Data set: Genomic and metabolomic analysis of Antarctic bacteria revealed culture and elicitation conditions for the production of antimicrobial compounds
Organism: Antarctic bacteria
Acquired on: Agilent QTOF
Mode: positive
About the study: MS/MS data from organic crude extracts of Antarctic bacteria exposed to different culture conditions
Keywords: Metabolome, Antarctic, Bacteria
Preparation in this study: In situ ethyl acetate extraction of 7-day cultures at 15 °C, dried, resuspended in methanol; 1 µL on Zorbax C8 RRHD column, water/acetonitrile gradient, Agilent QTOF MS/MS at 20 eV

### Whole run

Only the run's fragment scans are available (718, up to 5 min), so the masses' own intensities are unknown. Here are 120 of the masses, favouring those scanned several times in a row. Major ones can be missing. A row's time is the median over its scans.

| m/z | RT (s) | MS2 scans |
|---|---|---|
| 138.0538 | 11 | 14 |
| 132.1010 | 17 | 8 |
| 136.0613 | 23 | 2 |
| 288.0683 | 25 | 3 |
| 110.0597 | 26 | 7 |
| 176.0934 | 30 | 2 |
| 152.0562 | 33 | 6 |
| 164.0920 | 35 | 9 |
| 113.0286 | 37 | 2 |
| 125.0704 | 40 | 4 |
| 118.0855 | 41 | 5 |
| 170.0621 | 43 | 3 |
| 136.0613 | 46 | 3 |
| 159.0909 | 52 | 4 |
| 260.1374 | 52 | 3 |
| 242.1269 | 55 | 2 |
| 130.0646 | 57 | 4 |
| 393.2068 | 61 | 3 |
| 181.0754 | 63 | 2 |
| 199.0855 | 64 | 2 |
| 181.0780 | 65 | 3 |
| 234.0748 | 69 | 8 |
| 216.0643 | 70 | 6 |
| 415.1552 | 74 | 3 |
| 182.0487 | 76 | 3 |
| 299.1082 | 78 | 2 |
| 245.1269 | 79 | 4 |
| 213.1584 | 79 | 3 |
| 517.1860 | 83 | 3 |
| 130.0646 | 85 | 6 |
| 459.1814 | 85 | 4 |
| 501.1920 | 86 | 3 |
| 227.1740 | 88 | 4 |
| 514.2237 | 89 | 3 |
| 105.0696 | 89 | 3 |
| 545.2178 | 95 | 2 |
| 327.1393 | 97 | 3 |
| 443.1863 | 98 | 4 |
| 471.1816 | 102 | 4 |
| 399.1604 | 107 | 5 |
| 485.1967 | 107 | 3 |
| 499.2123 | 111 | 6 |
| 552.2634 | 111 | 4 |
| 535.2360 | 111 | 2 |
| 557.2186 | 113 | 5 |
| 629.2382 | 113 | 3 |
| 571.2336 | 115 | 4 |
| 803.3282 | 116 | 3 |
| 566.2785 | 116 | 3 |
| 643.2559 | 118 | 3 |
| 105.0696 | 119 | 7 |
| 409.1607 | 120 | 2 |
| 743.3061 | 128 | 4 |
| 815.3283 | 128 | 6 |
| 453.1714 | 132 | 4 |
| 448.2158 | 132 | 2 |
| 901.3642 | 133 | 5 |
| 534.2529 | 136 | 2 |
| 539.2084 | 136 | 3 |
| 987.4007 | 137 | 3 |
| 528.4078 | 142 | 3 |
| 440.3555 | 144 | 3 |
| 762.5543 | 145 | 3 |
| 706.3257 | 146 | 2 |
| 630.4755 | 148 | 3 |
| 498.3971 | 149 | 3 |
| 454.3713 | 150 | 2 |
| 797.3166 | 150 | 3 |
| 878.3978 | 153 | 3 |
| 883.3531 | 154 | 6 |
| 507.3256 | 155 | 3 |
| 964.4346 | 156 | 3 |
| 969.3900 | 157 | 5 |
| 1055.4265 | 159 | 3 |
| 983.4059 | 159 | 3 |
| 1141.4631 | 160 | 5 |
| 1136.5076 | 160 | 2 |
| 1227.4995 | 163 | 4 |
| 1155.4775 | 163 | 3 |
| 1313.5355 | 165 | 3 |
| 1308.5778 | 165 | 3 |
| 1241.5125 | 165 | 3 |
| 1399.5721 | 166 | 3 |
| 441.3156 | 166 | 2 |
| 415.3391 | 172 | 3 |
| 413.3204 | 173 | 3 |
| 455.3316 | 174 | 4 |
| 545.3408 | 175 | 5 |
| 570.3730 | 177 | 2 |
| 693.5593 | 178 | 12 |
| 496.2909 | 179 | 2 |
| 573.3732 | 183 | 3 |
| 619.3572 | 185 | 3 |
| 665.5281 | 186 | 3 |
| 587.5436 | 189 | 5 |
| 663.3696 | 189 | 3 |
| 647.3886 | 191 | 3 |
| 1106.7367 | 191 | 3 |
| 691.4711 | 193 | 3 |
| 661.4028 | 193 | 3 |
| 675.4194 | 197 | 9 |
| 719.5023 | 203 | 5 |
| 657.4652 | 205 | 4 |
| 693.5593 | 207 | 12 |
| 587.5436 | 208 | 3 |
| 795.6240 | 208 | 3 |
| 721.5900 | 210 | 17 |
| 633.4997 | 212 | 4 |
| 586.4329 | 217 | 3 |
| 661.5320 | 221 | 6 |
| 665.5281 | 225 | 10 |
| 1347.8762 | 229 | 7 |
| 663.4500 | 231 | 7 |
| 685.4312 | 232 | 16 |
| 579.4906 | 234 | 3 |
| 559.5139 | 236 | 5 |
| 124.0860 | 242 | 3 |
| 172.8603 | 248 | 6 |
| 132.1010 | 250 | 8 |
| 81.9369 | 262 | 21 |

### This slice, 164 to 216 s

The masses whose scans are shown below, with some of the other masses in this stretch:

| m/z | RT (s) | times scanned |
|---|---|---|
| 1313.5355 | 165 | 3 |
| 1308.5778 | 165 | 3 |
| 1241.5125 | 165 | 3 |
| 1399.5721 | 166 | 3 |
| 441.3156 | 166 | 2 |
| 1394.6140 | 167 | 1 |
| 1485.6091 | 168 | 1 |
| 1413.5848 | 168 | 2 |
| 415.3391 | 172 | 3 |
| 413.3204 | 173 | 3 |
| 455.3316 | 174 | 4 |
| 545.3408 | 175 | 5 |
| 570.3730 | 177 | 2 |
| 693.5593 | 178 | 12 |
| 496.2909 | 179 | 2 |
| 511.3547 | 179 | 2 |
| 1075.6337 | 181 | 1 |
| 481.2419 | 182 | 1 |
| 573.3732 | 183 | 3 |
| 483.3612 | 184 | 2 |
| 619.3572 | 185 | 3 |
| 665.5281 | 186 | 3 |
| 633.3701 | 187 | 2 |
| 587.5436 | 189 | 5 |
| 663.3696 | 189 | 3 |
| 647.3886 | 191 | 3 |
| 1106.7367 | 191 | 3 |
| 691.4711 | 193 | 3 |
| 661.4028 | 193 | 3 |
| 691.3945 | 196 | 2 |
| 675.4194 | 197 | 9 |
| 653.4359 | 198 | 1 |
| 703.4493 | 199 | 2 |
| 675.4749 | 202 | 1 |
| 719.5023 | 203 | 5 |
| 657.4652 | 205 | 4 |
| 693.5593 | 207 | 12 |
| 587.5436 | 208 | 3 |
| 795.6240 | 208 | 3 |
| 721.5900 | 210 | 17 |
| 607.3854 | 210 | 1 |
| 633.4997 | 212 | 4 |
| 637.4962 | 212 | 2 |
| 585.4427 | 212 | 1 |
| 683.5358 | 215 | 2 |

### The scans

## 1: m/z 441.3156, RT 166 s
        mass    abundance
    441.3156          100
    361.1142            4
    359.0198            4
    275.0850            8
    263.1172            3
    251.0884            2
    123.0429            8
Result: Likely siloxane background ion. A better scan would help confirm this. Estimated probability 0.93.

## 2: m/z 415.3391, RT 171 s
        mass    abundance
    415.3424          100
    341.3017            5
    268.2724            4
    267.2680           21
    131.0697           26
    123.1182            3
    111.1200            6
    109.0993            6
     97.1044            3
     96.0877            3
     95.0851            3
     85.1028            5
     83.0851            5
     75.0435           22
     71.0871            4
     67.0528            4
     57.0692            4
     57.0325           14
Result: Assigned product ions: 131.0697 C6H11O3+, 75.0435 C3H7O2+. Likely formula C24H46O5 ([M+H]+, ion C24H47O5+). Estimated probability 0.77.
Ranked candidates for C24H48O6 [M+H-H2O]+: 3-(2,3-Dihydroxypropoxy)-2-hydroxypropyl stearate, CCCCCCCCCCCCCCCCCC(=O)OCC(O)COCC(O)CO 0.11 | [2-(2,3-dihydroxypropoxy)-3-hydroxypropyl] octadecanoate, CCCCCCCCCCCCCCCCCC(=O)OCC(CO)OCC(O)CO 0.03 | other 0.86

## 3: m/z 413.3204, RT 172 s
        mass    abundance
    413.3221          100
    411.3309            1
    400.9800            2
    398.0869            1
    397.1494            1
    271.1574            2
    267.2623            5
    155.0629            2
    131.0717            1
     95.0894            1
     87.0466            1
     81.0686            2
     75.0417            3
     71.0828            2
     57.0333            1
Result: Ion formula probably C24H45O5+. A better scan would help confirm this.

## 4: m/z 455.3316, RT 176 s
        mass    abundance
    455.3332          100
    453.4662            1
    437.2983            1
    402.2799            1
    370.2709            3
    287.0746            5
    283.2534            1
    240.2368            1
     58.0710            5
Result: Ion formula probably C24H48NaO6+. A better scan would help confirm this.

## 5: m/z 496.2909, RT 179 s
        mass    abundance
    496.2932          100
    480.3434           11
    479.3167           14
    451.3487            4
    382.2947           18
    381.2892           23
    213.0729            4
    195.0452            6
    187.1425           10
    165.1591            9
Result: Ion formula probably C28H44NNaO3P+. Another ion of the same compound would help confirm this.

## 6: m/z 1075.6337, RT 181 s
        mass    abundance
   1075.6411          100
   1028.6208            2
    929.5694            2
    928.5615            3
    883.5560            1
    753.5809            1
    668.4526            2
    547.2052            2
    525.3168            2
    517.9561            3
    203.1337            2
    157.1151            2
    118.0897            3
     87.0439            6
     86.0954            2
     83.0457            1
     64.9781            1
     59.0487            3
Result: Mass differences fit C6H10O4 to 929.5694. Fragments with one fitting formula: 87.0439 C4H7O2+, 86.0954 C5H12N+, 59.0487 C3H7O+.

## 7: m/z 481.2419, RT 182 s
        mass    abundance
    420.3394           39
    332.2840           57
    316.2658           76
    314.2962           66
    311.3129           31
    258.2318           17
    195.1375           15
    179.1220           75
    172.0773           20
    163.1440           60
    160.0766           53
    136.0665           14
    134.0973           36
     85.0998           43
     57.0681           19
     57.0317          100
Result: Fragments with one fitting formula: 85.0998 C6H13+, 57.0681 C4H9+, 57.0317 C3H5O+.

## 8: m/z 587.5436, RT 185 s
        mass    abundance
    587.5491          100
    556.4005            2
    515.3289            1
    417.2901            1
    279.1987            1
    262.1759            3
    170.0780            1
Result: The ion is C36H72N2NaO2+. Another ion of the same compound would help confirm this.

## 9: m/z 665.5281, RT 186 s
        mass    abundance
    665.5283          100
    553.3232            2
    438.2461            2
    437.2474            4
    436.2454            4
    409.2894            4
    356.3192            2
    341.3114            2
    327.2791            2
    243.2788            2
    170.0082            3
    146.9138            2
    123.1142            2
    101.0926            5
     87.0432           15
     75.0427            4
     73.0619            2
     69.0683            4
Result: Fragments with one fitting formula: 170.0082 C6H4NO5+, 87.0432 C4H7O2+, 75.0427 C3H7O2+, 69.0683 C5H9+.

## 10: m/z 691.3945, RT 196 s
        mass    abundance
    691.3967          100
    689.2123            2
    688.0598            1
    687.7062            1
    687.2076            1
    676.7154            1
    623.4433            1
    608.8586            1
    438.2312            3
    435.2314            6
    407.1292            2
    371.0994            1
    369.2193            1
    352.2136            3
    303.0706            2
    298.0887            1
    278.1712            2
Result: Ion formula probably C40H60KO7+. Another ion of the same compound would help confirm this. Estimated probability 0.70.

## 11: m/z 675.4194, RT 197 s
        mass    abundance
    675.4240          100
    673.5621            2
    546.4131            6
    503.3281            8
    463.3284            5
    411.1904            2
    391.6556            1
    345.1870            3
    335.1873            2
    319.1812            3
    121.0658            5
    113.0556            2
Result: Ion formula probably C40H60NaO7+. A better scan would help confirm this. Estimated probability 0.74.

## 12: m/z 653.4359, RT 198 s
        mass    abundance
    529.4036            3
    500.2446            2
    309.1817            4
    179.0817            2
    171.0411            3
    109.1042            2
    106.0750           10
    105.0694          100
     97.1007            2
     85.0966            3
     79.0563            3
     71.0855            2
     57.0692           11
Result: Ion formula probably C40H61O7+. Another ion of the same compound would help confirm this. Estimated probability 0.51.

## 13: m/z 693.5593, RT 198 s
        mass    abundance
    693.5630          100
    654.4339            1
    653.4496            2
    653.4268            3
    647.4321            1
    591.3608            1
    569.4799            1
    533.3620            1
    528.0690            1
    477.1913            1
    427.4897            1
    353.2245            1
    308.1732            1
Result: Ion formula probably C40H78NaO7+. A better scan would help confirm this.

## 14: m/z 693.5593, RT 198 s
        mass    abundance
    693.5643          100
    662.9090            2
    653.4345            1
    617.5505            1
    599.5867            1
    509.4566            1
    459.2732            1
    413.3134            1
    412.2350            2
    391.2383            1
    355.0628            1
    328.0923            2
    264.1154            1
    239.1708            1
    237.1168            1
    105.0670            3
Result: Ion formula probably C40H78NaO7+. A better scan would help confirm this.

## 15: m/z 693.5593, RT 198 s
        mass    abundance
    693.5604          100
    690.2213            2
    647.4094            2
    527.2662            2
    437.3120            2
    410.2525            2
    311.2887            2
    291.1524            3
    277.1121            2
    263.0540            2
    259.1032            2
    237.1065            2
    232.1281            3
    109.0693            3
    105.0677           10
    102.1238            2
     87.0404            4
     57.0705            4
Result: Ion formula probably C40H78NaO7+. A better scan would help confirm this.

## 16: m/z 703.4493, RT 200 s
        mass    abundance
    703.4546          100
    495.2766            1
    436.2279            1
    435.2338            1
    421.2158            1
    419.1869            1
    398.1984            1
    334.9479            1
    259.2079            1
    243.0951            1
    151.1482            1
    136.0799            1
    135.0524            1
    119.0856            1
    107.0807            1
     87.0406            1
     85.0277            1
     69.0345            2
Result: Ion formula probably C42H64NaO7+. A better scan would help confirm this.

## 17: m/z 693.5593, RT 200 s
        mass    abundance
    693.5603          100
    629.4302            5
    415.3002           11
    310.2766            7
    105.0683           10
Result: Likely formula C40H78O7 ([M+Na]+, ion C40H78NaO7+). A better scan would help confirm this. Estimated probability 0.74.

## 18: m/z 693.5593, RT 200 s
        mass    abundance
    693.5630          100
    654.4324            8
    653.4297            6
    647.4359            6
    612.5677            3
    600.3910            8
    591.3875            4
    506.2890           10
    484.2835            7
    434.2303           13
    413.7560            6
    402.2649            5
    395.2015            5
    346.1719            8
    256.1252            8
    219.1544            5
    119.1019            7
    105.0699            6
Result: Ion formula probably C40H78NaO7+. A better scan would help confirm this.

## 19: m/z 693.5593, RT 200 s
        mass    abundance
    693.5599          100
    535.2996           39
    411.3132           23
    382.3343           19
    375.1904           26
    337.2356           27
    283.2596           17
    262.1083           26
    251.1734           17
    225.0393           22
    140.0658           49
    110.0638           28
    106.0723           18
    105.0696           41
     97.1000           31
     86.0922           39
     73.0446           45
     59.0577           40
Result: Ion formula probably C40H78NaO7+. A better scan would help confirm this.

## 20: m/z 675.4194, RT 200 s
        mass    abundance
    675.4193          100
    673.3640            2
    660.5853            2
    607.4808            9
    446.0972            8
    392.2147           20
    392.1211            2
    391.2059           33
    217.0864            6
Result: Likely formula C40H60O7 ([M+Na]+, ion C40H60NaO7+). A better scan would help confirm this. Estimated probability 0.70.

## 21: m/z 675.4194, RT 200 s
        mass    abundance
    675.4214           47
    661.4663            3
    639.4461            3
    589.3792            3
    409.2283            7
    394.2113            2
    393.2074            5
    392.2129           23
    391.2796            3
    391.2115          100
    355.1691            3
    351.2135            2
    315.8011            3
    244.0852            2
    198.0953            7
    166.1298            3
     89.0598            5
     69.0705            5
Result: Ion formula probably C40H60NaO7+. A better scan would help confirm this. Estimated probability 0.76.

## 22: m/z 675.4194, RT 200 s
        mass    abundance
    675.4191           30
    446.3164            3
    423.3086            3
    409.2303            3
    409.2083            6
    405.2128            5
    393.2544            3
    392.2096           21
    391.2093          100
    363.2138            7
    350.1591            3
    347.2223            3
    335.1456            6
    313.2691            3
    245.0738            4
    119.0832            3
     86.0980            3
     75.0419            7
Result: Ion formula probably C40H60NaO7+. A better scan would help confirm this. Estimated probability 0.75.

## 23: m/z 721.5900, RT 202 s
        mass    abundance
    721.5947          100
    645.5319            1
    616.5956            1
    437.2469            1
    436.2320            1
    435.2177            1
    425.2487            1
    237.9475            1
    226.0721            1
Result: Ion formula probably C51H77O2+. A better scan would help confirm this.

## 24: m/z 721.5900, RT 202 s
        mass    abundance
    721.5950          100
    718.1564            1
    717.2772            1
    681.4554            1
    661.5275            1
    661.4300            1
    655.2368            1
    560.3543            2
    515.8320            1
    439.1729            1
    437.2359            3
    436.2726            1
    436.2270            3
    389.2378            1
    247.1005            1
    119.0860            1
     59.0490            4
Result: Ion formula probably C51H77O2+. A better scan would help confirm this.

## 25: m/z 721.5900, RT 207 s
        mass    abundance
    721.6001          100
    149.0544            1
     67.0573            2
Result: Ion formula probably C51H77O2+. A better scan would help confirm this.

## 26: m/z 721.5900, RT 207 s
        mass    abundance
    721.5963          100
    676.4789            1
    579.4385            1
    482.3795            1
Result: Ion formula probably C51H77O2+. A better scan would help confirm this.

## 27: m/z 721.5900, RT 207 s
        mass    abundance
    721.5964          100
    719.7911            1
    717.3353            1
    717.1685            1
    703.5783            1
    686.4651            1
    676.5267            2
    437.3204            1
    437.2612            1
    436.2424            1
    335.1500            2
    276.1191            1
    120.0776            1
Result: Ion formula probably C51H77O2+. A better scan would help confirm this.

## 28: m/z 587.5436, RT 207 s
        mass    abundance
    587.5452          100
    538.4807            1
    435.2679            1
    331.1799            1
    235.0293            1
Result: The ion is C36H72N2NaO2+. Another ion of the same compound would help confirm this.

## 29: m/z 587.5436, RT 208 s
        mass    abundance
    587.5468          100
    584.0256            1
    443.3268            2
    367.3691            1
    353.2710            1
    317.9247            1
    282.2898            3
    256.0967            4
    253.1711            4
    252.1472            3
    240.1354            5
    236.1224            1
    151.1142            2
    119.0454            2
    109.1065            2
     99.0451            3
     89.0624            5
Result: The ion is C36H72N2NaO2+. Another ion of the same compound would help confirm this.

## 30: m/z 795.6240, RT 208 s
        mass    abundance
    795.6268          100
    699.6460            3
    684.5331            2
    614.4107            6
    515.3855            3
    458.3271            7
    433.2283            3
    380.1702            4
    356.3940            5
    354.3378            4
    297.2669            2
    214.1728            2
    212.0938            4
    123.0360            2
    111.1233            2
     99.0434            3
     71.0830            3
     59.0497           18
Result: Fragments with one fitting formula: 59.0497 C3H7O+.

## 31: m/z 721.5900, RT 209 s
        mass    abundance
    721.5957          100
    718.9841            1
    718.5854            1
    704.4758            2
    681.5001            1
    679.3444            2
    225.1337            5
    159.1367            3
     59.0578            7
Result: Ion formula probably C51H77O2+. A better scan would help confirm this.

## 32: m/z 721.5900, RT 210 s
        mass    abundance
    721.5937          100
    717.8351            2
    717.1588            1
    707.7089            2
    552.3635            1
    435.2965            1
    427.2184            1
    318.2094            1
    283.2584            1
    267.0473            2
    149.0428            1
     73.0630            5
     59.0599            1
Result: Ion formula probably C51H77O2+. A better scan would help confirm this.

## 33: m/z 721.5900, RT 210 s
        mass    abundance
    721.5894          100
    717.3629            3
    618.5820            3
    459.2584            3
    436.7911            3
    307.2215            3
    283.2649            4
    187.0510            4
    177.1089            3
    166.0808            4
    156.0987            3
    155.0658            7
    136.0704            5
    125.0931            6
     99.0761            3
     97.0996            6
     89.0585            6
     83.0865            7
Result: Ion formula probably C51H77O2+. A better scan would help confirm this.

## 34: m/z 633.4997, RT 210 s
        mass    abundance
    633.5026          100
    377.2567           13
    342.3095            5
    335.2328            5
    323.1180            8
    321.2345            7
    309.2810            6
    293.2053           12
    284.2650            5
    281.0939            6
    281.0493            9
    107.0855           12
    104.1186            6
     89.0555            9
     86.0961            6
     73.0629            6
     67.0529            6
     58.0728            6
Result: Fragments with one fitting formula: 107.0855 C8H11+, 104.1186 C4H14N3+, 86.0961 C5H12N+.

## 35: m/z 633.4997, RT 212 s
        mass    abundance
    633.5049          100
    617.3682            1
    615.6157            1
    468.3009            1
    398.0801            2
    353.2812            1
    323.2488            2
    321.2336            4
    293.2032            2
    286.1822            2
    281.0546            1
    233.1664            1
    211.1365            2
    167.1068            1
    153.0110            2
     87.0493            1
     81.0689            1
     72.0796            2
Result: Fragments with one fitting formula: 72.0796 C4H10N+.

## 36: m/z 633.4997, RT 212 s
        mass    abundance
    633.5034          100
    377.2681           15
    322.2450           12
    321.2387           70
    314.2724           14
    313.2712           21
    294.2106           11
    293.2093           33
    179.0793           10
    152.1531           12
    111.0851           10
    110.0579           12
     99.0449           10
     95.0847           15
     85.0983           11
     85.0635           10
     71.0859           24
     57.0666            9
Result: Fragments with one fitting formula: 71.0859 C5H11+.

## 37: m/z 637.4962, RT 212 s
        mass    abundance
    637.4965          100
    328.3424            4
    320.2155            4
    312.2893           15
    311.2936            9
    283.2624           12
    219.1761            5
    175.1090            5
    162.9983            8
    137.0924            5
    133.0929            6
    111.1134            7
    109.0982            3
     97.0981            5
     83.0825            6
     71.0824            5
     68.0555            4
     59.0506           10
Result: Fragments with one fitting formula: 59.0506 C3H7O+.

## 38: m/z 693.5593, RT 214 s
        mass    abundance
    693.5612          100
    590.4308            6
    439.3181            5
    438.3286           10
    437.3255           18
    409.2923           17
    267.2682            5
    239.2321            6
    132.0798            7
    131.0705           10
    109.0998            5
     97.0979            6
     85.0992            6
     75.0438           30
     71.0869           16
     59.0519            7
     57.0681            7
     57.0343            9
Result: Likely formula C40H78O7 ([M+Na]+, ion C40H78NaO7+). A better scan would help confirm this. Estimated probability 0.74.

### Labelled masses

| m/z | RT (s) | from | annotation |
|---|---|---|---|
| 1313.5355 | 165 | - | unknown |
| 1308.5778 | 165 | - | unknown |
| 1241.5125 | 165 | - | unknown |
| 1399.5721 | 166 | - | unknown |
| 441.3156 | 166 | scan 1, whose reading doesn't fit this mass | unknown |
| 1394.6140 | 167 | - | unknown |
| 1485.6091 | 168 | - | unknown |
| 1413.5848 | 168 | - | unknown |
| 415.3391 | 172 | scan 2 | probably C24H46O5 [M+H]+ |
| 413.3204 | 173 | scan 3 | tentatively C24H45O5+ |
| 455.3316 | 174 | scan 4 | tentatively C24H48NaO6+ |
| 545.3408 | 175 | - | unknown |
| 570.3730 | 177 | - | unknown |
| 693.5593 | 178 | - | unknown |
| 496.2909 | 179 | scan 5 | tentatively C28H44NNaO3P+ |
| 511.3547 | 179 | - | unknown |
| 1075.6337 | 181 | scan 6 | unknown |
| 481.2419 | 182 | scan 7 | unknown |
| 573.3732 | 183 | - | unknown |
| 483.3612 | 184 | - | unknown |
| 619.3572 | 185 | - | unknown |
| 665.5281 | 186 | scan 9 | unknown |
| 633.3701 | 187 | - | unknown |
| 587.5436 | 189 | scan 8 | probably C36H72N2NaO2+ |
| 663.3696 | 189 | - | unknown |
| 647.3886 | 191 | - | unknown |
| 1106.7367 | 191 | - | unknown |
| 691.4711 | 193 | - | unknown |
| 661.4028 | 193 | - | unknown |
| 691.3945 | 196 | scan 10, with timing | probably [M+K]+ of the molecule that gives 675.4194 (C40H60O7) |
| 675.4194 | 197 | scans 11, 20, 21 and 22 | probably C40H60O7 [M+Na]+ |
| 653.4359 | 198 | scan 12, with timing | probably [M+H]+ of the molecule that gives 675.4194 (C40H60O7) |
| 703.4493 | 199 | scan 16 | tentatively C42H64NaO7+ |
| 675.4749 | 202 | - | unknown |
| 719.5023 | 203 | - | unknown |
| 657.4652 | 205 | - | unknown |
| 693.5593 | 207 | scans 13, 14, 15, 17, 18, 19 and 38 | probably C40H78O7 [M+Na]+ |
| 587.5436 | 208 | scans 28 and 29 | probably C36H72N2NaO2+ |
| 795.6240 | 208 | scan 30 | unknown |
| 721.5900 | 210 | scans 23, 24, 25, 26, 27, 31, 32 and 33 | tentatively C51H77O2+ |
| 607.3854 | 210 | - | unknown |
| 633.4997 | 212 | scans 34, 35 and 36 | unknown |
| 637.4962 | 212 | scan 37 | unknown |
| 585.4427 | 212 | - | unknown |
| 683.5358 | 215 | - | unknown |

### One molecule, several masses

- At 197 s, 3 masses probably come from one molecule, C40H60O7: 675.4194 [M+Na]+, 653.4359 [M+H]+ and 691.3945 [M+K]+.